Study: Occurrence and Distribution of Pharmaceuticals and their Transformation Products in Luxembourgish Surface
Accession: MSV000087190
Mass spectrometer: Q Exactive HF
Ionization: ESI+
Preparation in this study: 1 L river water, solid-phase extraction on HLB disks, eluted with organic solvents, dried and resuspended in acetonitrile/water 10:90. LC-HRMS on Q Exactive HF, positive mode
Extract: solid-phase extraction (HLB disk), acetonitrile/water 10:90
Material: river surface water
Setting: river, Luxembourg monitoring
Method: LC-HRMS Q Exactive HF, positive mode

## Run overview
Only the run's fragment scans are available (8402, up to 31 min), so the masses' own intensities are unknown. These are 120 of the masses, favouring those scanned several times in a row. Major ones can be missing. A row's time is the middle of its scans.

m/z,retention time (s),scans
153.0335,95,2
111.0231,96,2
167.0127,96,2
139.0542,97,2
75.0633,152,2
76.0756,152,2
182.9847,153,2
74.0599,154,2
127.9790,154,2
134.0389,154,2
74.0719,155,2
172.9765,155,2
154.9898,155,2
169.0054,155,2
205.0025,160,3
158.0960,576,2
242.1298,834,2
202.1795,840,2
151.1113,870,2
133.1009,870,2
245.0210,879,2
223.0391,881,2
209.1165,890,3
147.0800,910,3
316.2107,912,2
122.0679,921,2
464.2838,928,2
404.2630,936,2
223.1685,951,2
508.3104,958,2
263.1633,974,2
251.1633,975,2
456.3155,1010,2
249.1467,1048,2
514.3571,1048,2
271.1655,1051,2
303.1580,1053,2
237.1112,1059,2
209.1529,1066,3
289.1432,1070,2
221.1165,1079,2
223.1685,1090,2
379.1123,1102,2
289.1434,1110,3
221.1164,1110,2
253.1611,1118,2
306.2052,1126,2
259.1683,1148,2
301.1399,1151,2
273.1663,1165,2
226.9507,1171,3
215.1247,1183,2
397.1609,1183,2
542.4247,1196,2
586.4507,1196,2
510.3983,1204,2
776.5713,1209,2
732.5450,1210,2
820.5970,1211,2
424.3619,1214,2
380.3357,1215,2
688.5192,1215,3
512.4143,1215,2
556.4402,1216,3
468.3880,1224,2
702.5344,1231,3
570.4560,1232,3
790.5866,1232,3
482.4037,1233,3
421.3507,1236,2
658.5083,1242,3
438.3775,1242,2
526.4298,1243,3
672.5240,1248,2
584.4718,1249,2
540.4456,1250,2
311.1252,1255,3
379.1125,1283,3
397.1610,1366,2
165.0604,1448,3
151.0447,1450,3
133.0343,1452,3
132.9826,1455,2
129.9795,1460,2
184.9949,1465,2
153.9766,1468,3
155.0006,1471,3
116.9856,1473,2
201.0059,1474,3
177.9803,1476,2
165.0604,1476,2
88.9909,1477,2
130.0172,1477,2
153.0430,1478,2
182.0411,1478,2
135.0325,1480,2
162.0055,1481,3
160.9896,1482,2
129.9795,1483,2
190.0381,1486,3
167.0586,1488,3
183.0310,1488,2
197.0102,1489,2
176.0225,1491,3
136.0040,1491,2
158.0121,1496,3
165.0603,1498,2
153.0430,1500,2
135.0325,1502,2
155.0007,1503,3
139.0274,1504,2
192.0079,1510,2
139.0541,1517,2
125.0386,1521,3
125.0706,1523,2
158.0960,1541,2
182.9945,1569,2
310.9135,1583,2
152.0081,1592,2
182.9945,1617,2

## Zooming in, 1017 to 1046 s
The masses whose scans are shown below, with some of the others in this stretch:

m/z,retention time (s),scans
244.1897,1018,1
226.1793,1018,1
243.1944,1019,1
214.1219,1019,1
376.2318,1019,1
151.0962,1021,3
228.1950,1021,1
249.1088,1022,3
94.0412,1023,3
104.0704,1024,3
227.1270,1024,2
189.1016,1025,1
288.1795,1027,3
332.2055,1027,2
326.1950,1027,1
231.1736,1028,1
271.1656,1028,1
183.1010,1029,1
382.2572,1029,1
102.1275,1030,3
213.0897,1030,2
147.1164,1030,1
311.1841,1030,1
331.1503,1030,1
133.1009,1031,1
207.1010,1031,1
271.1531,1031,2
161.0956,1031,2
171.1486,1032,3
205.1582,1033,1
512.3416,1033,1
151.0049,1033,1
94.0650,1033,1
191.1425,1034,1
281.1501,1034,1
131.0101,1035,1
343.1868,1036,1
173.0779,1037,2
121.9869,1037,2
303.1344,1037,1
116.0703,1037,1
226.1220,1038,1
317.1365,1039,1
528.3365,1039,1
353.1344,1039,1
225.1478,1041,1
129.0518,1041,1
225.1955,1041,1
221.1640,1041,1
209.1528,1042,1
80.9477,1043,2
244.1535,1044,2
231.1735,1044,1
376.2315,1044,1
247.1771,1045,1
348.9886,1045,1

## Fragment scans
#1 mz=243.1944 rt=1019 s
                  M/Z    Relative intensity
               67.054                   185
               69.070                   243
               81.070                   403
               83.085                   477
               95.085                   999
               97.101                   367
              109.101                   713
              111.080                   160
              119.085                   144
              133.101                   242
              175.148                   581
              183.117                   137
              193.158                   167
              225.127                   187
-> Ion C14H27O3+, likely [M+H]+ of C14H26O3; structure open.
Possible structures for C14H26O3 [M+H]+ (probability):
- 13% methyl 11-oxotridecanoate, CCC(=O)CCCCCCCCCC(=O)OC
- 87% none of these
Annotated peaks:
- 67.054 = C5H7+ (loss of C9H20O3)
- 69.070 = C5H9+ (loss of C9H18O3)
- 81.070 = C6H9+ (loss of C8H18O3)
- 83.085 = C6H11+ (loss of C8H16O3)
- 95.085 = C7H11+ (loss of C7H16O3)
- 97.101 = C7H13+ (loss of C7H14O3)
- 109.101 = C8H13+ (loss of C6H14O3)
- 111.080 = C7H11O+ (loss of C7H16O2)
- 119.085 = C9H11+
- 133.101 = C10H13+
- 175.148 = C13H19+
- 193.158 = C13H21O+

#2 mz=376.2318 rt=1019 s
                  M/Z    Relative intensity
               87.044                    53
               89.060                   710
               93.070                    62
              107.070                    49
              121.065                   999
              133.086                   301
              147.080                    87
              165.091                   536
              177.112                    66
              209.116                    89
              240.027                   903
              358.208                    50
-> [M+NH4]+ of C18H30O7; a weak lead is OCCOCCOCCOCCOCCOCCOc1ccccc1 or something close to it.
Possible structures for C18H30O7 [M+NH4]+ (probability):
- 41% OCCOCCOCCOCCOCCOCCOc1ccccc1
- 59% none of these
Annotated peaks:
- 87.044 = C4H7O2+
- 89.060 = C4H9O2+
- 93.070 = C7H9+
- 107.070 = C4H11O3+
- 121.065 = C8H9O+
- 133.086 = C6H13O3+
- 147.080 = C10H11O+
- 165.091 = C10H13O2+
- 177.112 = C8H17O4+ (loss of C10H17NO3)

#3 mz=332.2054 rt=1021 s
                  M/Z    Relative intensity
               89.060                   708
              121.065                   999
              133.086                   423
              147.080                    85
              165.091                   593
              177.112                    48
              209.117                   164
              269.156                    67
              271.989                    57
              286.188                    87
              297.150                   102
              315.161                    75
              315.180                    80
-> [M+NH4]+ of C16H26O6, probably 2-[2-[2-[2-(2-phenoxyethoxy)ethoxy]ethoxy]ethoxy]ethanol, OCCOCCOCCOCCOCCOc1ccccc1.
Possible structures for C16H26O6 [M+NH4]+ (probability):
- 74% 2-[2-[2-[2-(2-phenoxyethoxy)ethoxy]ethoxy]ethoxy]ethanol, OCCOCCOCCOCCOCCOc1ccccc1
- 26% none of these
Annotated peaks:
- 89.060 = C4H9O2+ (piece *CCOCCO)
- 121.065 = C8H9O+ (piece *CCOc1ccccc1)
- 133.086 = C6H13O3+ (piece *CCOCCOCCO)
- 147.080 = C10H11O+
- 165.091 = C10H13O2+ (piece *CCOCCOc1ccccc1)
- 177.112 = C8H17O4+ (piece *CCOCCOCCOCCO)
- 315.180 = C16H27O6+ (loss of NH3)

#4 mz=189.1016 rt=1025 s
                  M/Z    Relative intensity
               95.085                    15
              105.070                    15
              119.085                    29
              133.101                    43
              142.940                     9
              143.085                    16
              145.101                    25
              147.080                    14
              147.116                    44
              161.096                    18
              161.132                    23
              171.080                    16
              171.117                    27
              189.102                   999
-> Best ion formula, uncertain: C11H13N2O+.

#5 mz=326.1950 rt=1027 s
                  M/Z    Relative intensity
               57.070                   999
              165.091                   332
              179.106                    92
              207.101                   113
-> Best ion formula, uncertain: C17H28NO5+.
Annotated peaks:
- 57.070 = C4H9+
- 165.091 = C10H13O2+ (loss of C7H15NO3)
- 179.106 = C11H15O2+ (loss of C6H13NO3)
- 207.101 = C12H15O3+ (loss of C5H13NO2)

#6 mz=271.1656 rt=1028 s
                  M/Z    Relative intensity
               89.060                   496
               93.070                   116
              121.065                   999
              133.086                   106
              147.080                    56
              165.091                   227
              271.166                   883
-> Fragments with one fitting formula: 133.086 C6H13O3+, 121.065 C8H9O+, 93.070 C7H9+, 89.060 C4H9O2+. Possible markers: 89.060 (polyethylene glycol unit). No formula scored well. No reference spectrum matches.

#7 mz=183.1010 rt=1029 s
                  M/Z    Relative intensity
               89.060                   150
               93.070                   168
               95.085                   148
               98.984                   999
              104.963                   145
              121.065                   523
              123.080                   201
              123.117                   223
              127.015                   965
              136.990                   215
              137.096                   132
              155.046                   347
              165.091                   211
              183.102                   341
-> Ion formula C10H15O3+; adduct and structure open. This scan alone may not settle the call.

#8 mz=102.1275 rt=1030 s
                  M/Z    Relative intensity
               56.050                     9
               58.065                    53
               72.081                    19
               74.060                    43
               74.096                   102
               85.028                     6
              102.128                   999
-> [M+H]+ of C6H15N, probably Triethylamine, CCN(CC)CC.
Possible structures for C6H15N [M+H]+ (probability):
- 76% Triethylamine, CCN(CC)CC
- 24% none of these
Annotated peaks:
- 58.065 = C3H8N+ (loss of C3H8)
- 72.081 = C4H10N+ (loss of C2H6)
- 74.096 = C4H12N+ (loss of C2H4)
- 102.128 = C6H16N+ precursor

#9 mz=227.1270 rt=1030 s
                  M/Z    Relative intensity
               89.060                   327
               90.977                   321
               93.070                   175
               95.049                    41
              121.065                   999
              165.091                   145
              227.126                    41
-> Tentatively 2-[2-(2-phenoxyethoxy)ethoxy]ethanol, OCCOCCOCCOc1ccccc1 (C12H18O4, [M+H]+).
Possible structures for C12H18O4 [M+H]+ (probability):
- 59% 2-[2-(2-phenoxyethoxy)ethoxy]ethanol, OCCOCCOCCOc1ccccc1
- 5% 2-[1-(2-phenoxyethoxy)ethoxy]ethanol, CC(OCCO)OCCOc1ccccc1
- 36% none of these
Annotated peaks:
- 89.060 = C4H9O2+ (loss of C8H10O2)
- 93.070 = C7H9+ (loss of C5H10O4)
- 95.049 = C6H7O+ (loss of C6H12O3)
- 121.065 = C8H9O+ (loss of C4H10O3)
- 165.091 = C10H13O2+ (loss of C2H6O2)
- 227.126 = C12H19O4+ precursor

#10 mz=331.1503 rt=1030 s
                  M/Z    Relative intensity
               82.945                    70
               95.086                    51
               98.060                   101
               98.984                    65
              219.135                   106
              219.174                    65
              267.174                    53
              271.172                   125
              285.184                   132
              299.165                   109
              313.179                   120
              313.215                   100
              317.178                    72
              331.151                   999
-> Best ion formula, uncertain: C17H24NaO5+. Another ion of the same compound would help confirm this.

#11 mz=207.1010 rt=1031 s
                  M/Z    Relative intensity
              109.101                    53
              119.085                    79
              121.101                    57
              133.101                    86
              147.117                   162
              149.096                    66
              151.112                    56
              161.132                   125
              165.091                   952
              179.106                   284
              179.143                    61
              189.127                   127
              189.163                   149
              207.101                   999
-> Ion formula C12H15O3+; adduct and structure open.
Annotated peaks:
- 109.101 = C8H13+ (loss of C4H2O3)
- 119.085 = C9H11+ (loss of C3H4O3)
- 121.101 = C9H13+ (loss of C3H2O3)
- 133.101 = C10H13+ (loss of C2H2O3)
- 149.096 = C10H13O+ (loss of C2H2O2)
- 151.112 = C10H15O+ (loss of C2O2)
- 165.091 = C10H13O2+ (loss of C2H2O)
- 179.106 = C11H15O2+ (loss of CO)
- 207.101 = C12H15O3+ precursor

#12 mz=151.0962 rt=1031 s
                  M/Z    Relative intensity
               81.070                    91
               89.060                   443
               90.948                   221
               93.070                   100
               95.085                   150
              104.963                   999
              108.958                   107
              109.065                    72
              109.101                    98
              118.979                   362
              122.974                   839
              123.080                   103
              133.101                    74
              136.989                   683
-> Ion C6H15O4+, likely [M+H]+ of C6H14O4; structure open. Much of the strong signal is not assigned to this ion.

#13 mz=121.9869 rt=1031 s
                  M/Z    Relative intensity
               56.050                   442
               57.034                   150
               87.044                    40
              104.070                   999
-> No formula scored well. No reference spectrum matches.

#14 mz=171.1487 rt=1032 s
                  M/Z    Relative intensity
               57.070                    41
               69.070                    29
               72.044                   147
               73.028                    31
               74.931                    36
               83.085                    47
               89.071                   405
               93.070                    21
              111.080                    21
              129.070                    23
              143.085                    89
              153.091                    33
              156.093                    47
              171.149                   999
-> [M+H]+ of C9H18N2O; a weak lead is 3-Cyclohexyl-1,1-dimethylurea, CN(C)C(=O)NC1CCCCC1 or something close to it.
Possible structures for C9H18N2O [M+H]+ (probability):
- 32% 3-Cyclohexyl-1,1-dimethylurea, CN(C)C(=O)NC1CCCCC1
- 68% none of these
Annotated peaks:
- 57.070 = C4H9+ (loss of C5H10N2O)
- 69.070 = C5H9+ (loss of C4H10N2O)
- 72.044 = C3H6NO+ (loss of C6H13N)
- 83.085 = C6H11+ (loss of C3H8N2O)
- 89.071 = C3H9N2O+ (loss of C6H10)
- 93.070 = C7H9+
- 111.080 = C7H11O+ (loss of C2H8N2)
- 171.149 = C9H19N2O+ precursor

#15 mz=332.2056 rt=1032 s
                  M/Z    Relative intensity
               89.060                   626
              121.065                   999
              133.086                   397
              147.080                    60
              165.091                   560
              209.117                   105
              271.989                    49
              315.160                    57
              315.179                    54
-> [M+NH4]+ of C16H26O6, probably 2-[2-[2-[2-(2-phenoxyethoxy)ethoxy]ethoxy]ethoxy]ethanol, OCCOCCOCCOCCOCCOc1ccccc1.
Possible structures for C16H26O6 [M+NH4]+ (probability):
- 74% 2-[2-[2-[2-(2-phenoxyethoxy)ethoxy]ethoxy]ethoxy]ethanol, OCCOCCOCCOCCOCCOc1ccccc1
- 26% none of these
Annotated peaks:
- 89.060 = C4H9O2+ (piece *CCOCCO)
- 121.065 = C8H9O+ (piece *CCOc1ccccc1)
- 133.086 = C6H13O3+ (piece *CCOCCOCCO)
- 147.080 = C10H11O+
- 165.091 = C10H13O2+ (piece *CCOCCOc1ccccc1)
- 315.179 = C16H27O6+ (loss of NH3)

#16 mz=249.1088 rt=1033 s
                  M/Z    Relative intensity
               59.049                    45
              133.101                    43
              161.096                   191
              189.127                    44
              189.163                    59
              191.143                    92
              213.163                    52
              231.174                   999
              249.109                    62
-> Ion formula C12H18NaO4+; adduct and structure open. Another ion of the same compound would help confirm this. Much of the strong signal is not assigned to this ion.

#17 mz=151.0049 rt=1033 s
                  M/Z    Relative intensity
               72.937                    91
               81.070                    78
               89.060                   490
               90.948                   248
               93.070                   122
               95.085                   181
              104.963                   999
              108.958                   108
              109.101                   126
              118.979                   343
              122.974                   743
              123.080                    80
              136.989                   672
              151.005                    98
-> Likely inorganic or metal-containing ion.

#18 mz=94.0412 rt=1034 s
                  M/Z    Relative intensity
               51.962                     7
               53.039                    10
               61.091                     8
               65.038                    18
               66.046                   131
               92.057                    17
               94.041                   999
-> Neutral losses: CO to 66.046. Fragments with one fitting formula: 65.038 C5H5+, 53.039 C4H5+. No formula scored well. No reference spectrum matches.

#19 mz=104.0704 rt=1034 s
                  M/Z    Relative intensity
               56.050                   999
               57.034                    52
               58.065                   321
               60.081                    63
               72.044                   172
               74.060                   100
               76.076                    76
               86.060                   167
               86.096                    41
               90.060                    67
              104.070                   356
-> Ion formula C4H10NO2+; adduct and structure open.
Annotated peaks:
- 56.050 = C3H6N+ (loss of CH4O2)
- 57.034 = C3H5O+ (loss of CH5NO)
- 58.065 = C3H8N+ (loss of CH2O2)
- 60.081 = C3H10N+ (loss of CO2)
- 72.044 = C3H6NO+ (loss of CH4O)
- 74.060 = C3H8NO+ (loss of CH2O)
- 76.076 = C3H10NO+ (loss of CO)
- 86.060 = C4H8NO+ (loss of H2O)
- 104.070 = C4H10NO2+ precursor

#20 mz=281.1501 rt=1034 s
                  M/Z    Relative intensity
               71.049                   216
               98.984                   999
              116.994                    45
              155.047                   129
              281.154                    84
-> Fragments with one fitting formula: 71.049 C4H7O+. Tentative formulas, best first: C12H26O5P+, score 0.48. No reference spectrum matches.

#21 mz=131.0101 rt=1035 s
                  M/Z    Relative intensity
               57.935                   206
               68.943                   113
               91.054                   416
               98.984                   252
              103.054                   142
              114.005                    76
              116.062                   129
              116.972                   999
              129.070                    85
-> Likely inorganic or metal-containing ion.

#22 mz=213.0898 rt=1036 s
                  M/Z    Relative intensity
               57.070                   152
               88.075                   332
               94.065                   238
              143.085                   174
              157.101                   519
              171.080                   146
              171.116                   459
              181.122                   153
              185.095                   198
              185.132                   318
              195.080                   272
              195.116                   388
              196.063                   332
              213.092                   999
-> Best ion formula, uncertain: C14H13O2+. Another ion of the same compound would help confirm this.

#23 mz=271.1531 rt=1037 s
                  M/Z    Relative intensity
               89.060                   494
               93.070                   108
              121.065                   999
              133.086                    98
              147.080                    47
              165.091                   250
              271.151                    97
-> [M+H]+ of C14H22O5, probably 2-[2-[2-(2-phenoxyethoxy)ethoxy]ethoxy]ethanol, OCCOCCOCCOCCOc1ccccc1.
Possible structures for C14H22O5 [M+H]+ (probability):
- 77% 2-[2-[2-(2-phenoxyethoxy)ethoxy]ethoxy]ethanol, OCCOCCOCCOCCOc1ccccc1
- 23% none of these
Annotated peaks:
- 89.060 = C4H9O2+ (piece *CCOCCO)
- 93.070 = C7H9+ (loss of C7H14O5)
- 121.065 = C8H9O+ (piece *CCOc1ccccc1)
- 133.086 = C6H13O3+ (piece *CCOCCOCCO)
- 147.080 = C10H11O+
- 165.091 = C10H13O2+ (piece *CCOCCOc1ccccc1)
- 271.151 = C14H23O5+ precursor

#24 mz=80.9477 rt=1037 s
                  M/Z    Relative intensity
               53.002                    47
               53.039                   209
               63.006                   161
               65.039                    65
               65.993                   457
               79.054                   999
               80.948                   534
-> No formula scored well. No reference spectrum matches.

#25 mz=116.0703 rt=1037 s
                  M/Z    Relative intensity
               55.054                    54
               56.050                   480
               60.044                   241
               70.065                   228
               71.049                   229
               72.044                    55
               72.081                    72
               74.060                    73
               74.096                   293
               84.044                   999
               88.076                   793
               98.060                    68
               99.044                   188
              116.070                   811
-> Ion formula C5H10NO2+; adduct and structure open.
Annotated peaks:
- 55.054 = C4H7+ (loss of CH3NO2)
- 56.050 = C3H6N+ (loss of C2H4O2)
- 60.044 = C2H6NO+ (loss of C3H4O)
- 70.065 = C4H8N+ (loss of CH2O2)
- 71.049 = C4H7O+ (loss of CH3NO)
- 72.044 = C3H6NO+ (loss of C2H4O)
- 72.081 = C4H10N+ (loss of CO2)
- 74.060 = C3H8NO+ (loss of C2H2O)
- 84.044 = C4H6NO+ (loss of CH4O)
- 88.076 = C4H10NO+ (loss of CO)
- 98.060 = C5H8NO+ (loss of H2O)
- 99.044 = C5H7O2+ (loss of NH3)
- 116.070 = C5H10NO2+ precursor

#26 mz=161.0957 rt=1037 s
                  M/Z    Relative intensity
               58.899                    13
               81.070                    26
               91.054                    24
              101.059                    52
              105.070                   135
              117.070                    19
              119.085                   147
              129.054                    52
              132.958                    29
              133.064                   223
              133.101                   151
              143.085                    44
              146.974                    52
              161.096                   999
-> Ion formula C11H13O+; adduct and structure open.
Annotated peaks:
- 81.070 = C6H9+ (loss of C5H4O)
- 91.054 = C7H7+ (loss of C4H6O)
- 105.070 = C8H9+ (loss of C3H4O)
- 117.070 = C9H9+ (loss of C2H4O)
- 119.085 = C9H11+ (loss of C2H2O)
- 133.064 = C9H9O+ (loss of C2H4)
- 133.101 = C10H13+ (loss of CO)
- 143.085 = C11H11+ (loss of H2O)
- 161.096 = C11H13O+ precursor

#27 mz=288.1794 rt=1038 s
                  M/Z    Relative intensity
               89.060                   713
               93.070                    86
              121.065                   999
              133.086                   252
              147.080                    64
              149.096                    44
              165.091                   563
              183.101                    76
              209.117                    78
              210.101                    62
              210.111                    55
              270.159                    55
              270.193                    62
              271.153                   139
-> [M+NH4]+ of C14H22O5, probably 2-[2-[2-(2-phenoxyethoxy)ethoxy]ethoxy]ethanol, OCCOCCOCCOCCOc1ccccc1. Class: Phenol ethers.
Possible structures for C14H22O5 [M+NH4]+ (probability):
- 74% 2-[2-[2-(2-phenoxyethoxy)ethoxy]ethoxy]ethanol, OCCOCCOCCOCCOc1ccccc1
- 26% none of these
Annotated peaks:
- 89.060 = C4H9O2+ (piece *CCOCCO)
- 93.070 = C7H9+ (loss of C7H17NO5)
- 121.065 = C8H9O+ (piece *CCOc1ccccc1)
- 133.086 = C6H13O3+ (piece *CCOCCOCCO)
- 147.080 = C10H11O+
- 149.096 = C10H13O+
- 183.101 = C10H15O3+ (piece *OCCOCCOc1ccccc1)
- 209.117 = C12H17O3+ (piece *CCOCCOCCOc1ccccc1)
- 210.111 = C11H16NO3+
- 271.153 = C14H23O5+ (loss of NH3)

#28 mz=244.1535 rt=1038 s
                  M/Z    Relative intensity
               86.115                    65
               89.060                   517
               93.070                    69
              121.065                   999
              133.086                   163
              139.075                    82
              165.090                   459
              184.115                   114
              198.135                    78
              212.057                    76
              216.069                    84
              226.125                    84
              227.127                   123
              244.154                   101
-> Tentatively 2-[2-(2-phenoxyethoxy)ethoxy]ethanol, OCCOCCOCCOc1ccccc1 (C12H18O4, [M+NH4]+).
Possible structures for C12H18O4 [M+NH4]+ (probability):
- 61% 2-[2-(2-phenoxyethoxy)ethoxy]ethanol, OCCOCCOCCOc1ccccc1
- 39% none of these
Annotated peaks:
- 89.060 = C4H9O2+ (loss of C8H13NO2)
- 93.070 = C7H9+ (loss of C5H13NO4)
- 121.065 = C8H9O+
- 133.086 = C6H13O3+ (loss of C6H9NO)
- 139.075 = C8H11O2+ (loss of C4H11NO2)
- 165.090 = C10H13O2+
- 227.127 = C12H19O4+ (loss of NH3)
- 244.154 = C12H22NO4+ precursor

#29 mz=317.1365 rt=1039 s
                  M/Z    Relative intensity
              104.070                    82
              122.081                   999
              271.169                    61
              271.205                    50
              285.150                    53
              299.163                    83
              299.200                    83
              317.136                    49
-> Fragments with one fitting formula: 122.081 C4H12NO3+, 104.070 C4H10NO2+. No formula scored well. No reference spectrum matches.

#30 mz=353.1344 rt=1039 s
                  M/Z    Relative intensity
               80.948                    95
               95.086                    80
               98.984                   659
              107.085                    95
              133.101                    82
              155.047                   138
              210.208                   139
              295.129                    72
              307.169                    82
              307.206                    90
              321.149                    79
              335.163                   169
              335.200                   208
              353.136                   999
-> Fragments with one fitting formula: 133.101 C10H13+, 107.085 C8H11+, 95.086 C7H11+. No formula scored well. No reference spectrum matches.

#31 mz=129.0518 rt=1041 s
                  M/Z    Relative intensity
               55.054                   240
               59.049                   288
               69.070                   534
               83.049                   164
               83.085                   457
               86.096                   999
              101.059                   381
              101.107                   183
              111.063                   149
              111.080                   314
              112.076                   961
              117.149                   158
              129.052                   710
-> Fragments with one fitting formula: 59.049 C3H7O+. No formula scored well. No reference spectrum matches.

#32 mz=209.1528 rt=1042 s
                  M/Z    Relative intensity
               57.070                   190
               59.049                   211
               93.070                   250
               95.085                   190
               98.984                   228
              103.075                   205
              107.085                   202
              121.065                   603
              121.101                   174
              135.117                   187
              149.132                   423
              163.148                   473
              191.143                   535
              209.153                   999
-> Ion formula C13H21O2+; adduct and structure open.
Annotated peaks:
- 57.070 = C4H9+ (loss of C9H12O2)
- 59.049 = C3H7O+ (loss of C10H14O)
- 93.070 = C7H9+ (loss of C6H12O2)
- 95.085 = C7H11+ (loss of C6H10O2)
- 103.075 = C5H11O2+ (loss of C8H10)
- 107.085 = C8H11+ (loss of C5H10O2)
- 121.065 = C8H9O+ (loss of C5H12O)
- 121.101 = C9H13+ (loss of C4H8O2)
- 135.117 = C10H15+ (loss of C3H6O2)
- 149.132 = C11H17+ (loss of C2H4O2)
- 163.148 = C12H19+ (loss of CH2O2)
- 191.143 = C13H19O+ (loss of H2O)
- 209.153 = C13H21O2+ precursor

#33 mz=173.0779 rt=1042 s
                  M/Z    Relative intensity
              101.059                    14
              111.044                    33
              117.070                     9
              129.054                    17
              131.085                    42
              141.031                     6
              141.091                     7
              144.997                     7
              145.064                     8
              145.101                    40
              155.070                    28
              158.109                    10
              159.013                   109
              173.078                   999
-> Best ion formula, uncertain: C6H14NaO4+. Another ion of the same compound would help confirm this.

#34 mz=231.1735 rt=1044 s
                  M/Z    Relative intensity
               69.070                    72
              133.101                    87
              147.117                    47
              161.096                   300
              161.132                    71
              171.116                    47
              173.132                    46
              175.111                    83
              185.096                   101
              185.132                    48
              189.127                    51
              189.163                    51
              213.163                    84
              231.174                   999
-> Ion formula C16H23O+; adduct and structure open.
Annotated peaks:
- 69.070 = C5H9+ (loss of C11H14O)
- 133.101 = C10H13+ (loss of C6H10O)
- 147.117 = C11H15+ (loss of C5H8O)
- 161.096 = C11H13O+ (loss of C5H10)
- 161.132 = C12H17+ (loss of C4H6O)
- 171.116 = C13H15+ (loss of C3H8O)
- 173.132 = C13H17+ (loss of C3H6O)
- 175.111 = C12H15O+ (loss of C4H8)
- 185.132 = C14H17+ (loss of C2H6O)
- 189.127 = C13H17O+ (loss of C3H6)
- 189.163 = C14H21+ (loss of C2H2O)
- 213.163 = C16H21+ (loss of H2O)
- 231.174 = C16H23O+ precursor

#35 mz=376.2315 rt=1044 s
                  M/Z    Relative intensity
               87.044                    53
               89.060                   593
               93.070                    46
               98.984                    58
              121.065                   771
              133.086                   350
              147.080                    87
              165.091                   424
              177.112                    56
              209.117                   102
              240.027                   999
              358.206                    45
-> Ion formula C18H34NO7+; adduct and structure open.
Annotated peaks:
- 87.044 = C4H7O2+
- 89.060 = C4H9O2+
- 93.070 = C7H9+
- 121.065 = C8H9O+
- 133.086 = C6H13O3+
- 147.080 = C10H11O+
- 165.091 = C10H13O2+
- 177.112 = C8H17O4+ (loss of C10H17NO3)

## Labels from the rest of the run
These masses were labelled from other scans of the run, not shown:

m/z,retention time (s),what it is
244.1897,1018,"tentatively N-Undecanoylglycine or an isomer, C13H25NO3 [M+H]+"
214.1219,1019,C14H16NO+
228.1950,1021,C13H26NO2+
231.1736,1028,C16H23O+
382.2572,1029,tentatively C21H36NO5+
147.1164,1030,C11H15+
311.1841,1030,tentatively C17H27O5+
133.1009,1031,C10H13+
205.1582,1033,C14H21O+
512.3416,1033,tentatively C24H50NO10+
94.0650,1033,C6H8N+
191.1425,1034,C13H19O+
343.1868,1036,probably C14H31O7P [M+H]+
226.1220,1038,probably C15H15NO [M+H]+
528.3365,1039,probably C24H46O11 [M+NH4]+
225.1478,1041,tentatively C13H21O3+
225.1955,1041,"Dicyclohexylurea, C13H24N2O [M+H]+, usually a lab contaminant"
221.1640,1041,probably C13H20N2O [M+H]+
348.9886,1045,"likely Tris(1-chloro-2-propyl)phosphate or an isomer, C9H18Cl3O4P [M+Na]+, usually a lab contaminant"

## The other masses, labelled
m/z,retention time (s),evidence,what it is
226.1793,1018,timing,probably [M+H-H2O]+ of the molecule that gives 244.1897 (tentatively N-Undecanoylglycine or an isomer)
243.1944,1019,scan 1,probably C14H26O3 [M+H]+
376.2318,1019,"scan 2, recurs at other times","tentatively OCCOCCOCCOCCOCCOCCOc1ccccc1 or an isomer, C18H30O7 [M+NH4]+, usually a lab contaminant (perhaps background, or a peak's tail)"
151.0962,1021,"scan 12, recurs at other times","probably C6H14O4 [M+H]+ (the spectrum may be mixed) (perhaps background, or a peak's tail)"
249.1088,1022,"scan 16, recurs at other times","probably C12H18NaO4+ (the spectrum may be mixed) (perhaps background, or a peak's tail)"
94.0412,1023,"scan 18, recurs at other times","no label (perhaps background, or a peak's tail)"
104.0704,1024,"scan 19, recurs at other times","C4H10NO2+ (perhaps background, or a peak's tail)"
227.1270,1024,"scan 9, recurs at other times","tentatively 2-[2-(2-phenoxyethoxy)ethoxy]ethanol, C12H18O4 [M+H]+, usually a lab contaminant (perhaps background, or a peak's tail)"
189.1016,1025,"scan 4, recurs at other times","tentatively C11H13N2O+ (perhaps background, or a peak's tail)"
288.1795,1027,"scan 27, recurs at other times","likely 2-[2-[2-(2-phenoxyethoxy)ethoxy]ethoxy]ethanol, C14H22O5 [M+NH4]+, usually a lab contaminant (perhaps background, or a peak's tail)"
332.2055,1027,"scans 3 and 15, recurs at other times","likely 2-[2-[2-[2-(2-phenoxyethoxy)ethoxy]ethoxy]ethoxy]ethanol, C16H26O6 [M+NH4]+, usually a lab contaminant (perhaps background, or a peak's tail)"
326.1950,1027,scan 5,tentatively C17H28NO5+
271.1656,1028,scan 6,no label
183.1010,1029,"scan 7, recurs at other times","probably C10H15O3+ (perhaps background, or a peak's tail)"
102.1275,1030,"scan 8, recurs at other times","likely Triethylamine, C6H15N [M+H]+, usually a lab contaminant (perhaps background, or a peak's tail)"
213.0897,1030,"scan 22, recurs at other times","tentatively C14H13O2+ (perhaps background, or a peak's tail)"
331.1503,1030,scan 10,tentatively C17H24NaO5+
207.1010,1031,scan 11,C12H15O3+
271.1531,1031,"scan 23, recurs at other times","likely 2-[2-[2-(2-phenoxyethoxy)ethoxy]ethoxy]ethanol, C14H22O5 [M+H]+, usually a lab contaminant (perhaps background, or a peak's tail)"
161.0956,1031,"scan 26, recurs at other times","C11H13O+ (perhaps background, or a peak's tail)"
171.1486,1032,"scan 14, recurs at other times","tentatively 3-Cyclohexyl-1,1-dimethylurea or an isomer, C9H18N2O [M+H]+ (perhaps background, or a peak's tail)"
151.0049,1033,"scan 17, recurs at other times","probably an inorganic or metal-containing ion (perhaps background, or a peak's tail)"
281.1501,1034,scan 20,no label
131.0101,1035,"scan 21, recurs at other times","probably an inorganic or metal-containing ion (perhaps background, or a peak's tail)"
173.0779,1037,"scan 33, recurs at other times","tentatively C6H14NaO4+ (perhaps background, or a peak's tail)"
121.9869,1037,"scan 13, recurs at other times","no label (perhaps background, or a peak's tail)"
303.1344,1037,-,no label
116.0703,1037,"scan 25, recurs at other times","C5H10NO2+ (perhaps background, or a peak's tail)"
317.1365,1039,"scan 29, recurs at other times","no label (perhaps background, or a peak's tail)"
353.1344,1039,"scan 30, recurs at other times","no label (perhaps background, or a peak's tail)"
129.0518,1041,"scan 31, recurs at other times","no label (perhaps background, or a peak's tail)"
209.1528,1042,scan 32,C13H21O2+
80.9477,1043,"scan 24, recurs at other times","no label (perhaps background, or a peak's tail)"
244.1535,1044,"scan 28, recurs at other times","tentatively 2-[2-(2-phenoxyethoxy)ethoxy]ethanol, C12H18O4 [M+NH4]+, usually a lab contaminant (perhaps background, or a peak's tail)"
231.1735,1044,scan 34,C16H23O+
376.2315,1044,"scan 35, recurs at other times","C18H34NO7+ (perhaps background, or a peak's tail)"
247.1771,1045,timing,"probably [M+Na]+ of the molecule that gives 225.1955 (Dicyclohexylurea), usually a lab contaminant"

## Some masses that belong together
- At 1018 s, 2 masses probably come from one molecule, tentatively N-Undecanoylglycine or an isomer (C13H25NO3): 244.1897 [M+H]+ and 226.1793 [M+H-H2O]+.
- At 1041 s, 2 masses probably come from one molecule, Dicyclohexylurea (C13H24N2O), usually a lab contaminant: 225.1955 [M+H]+ and 247.1771 [M+Na]+.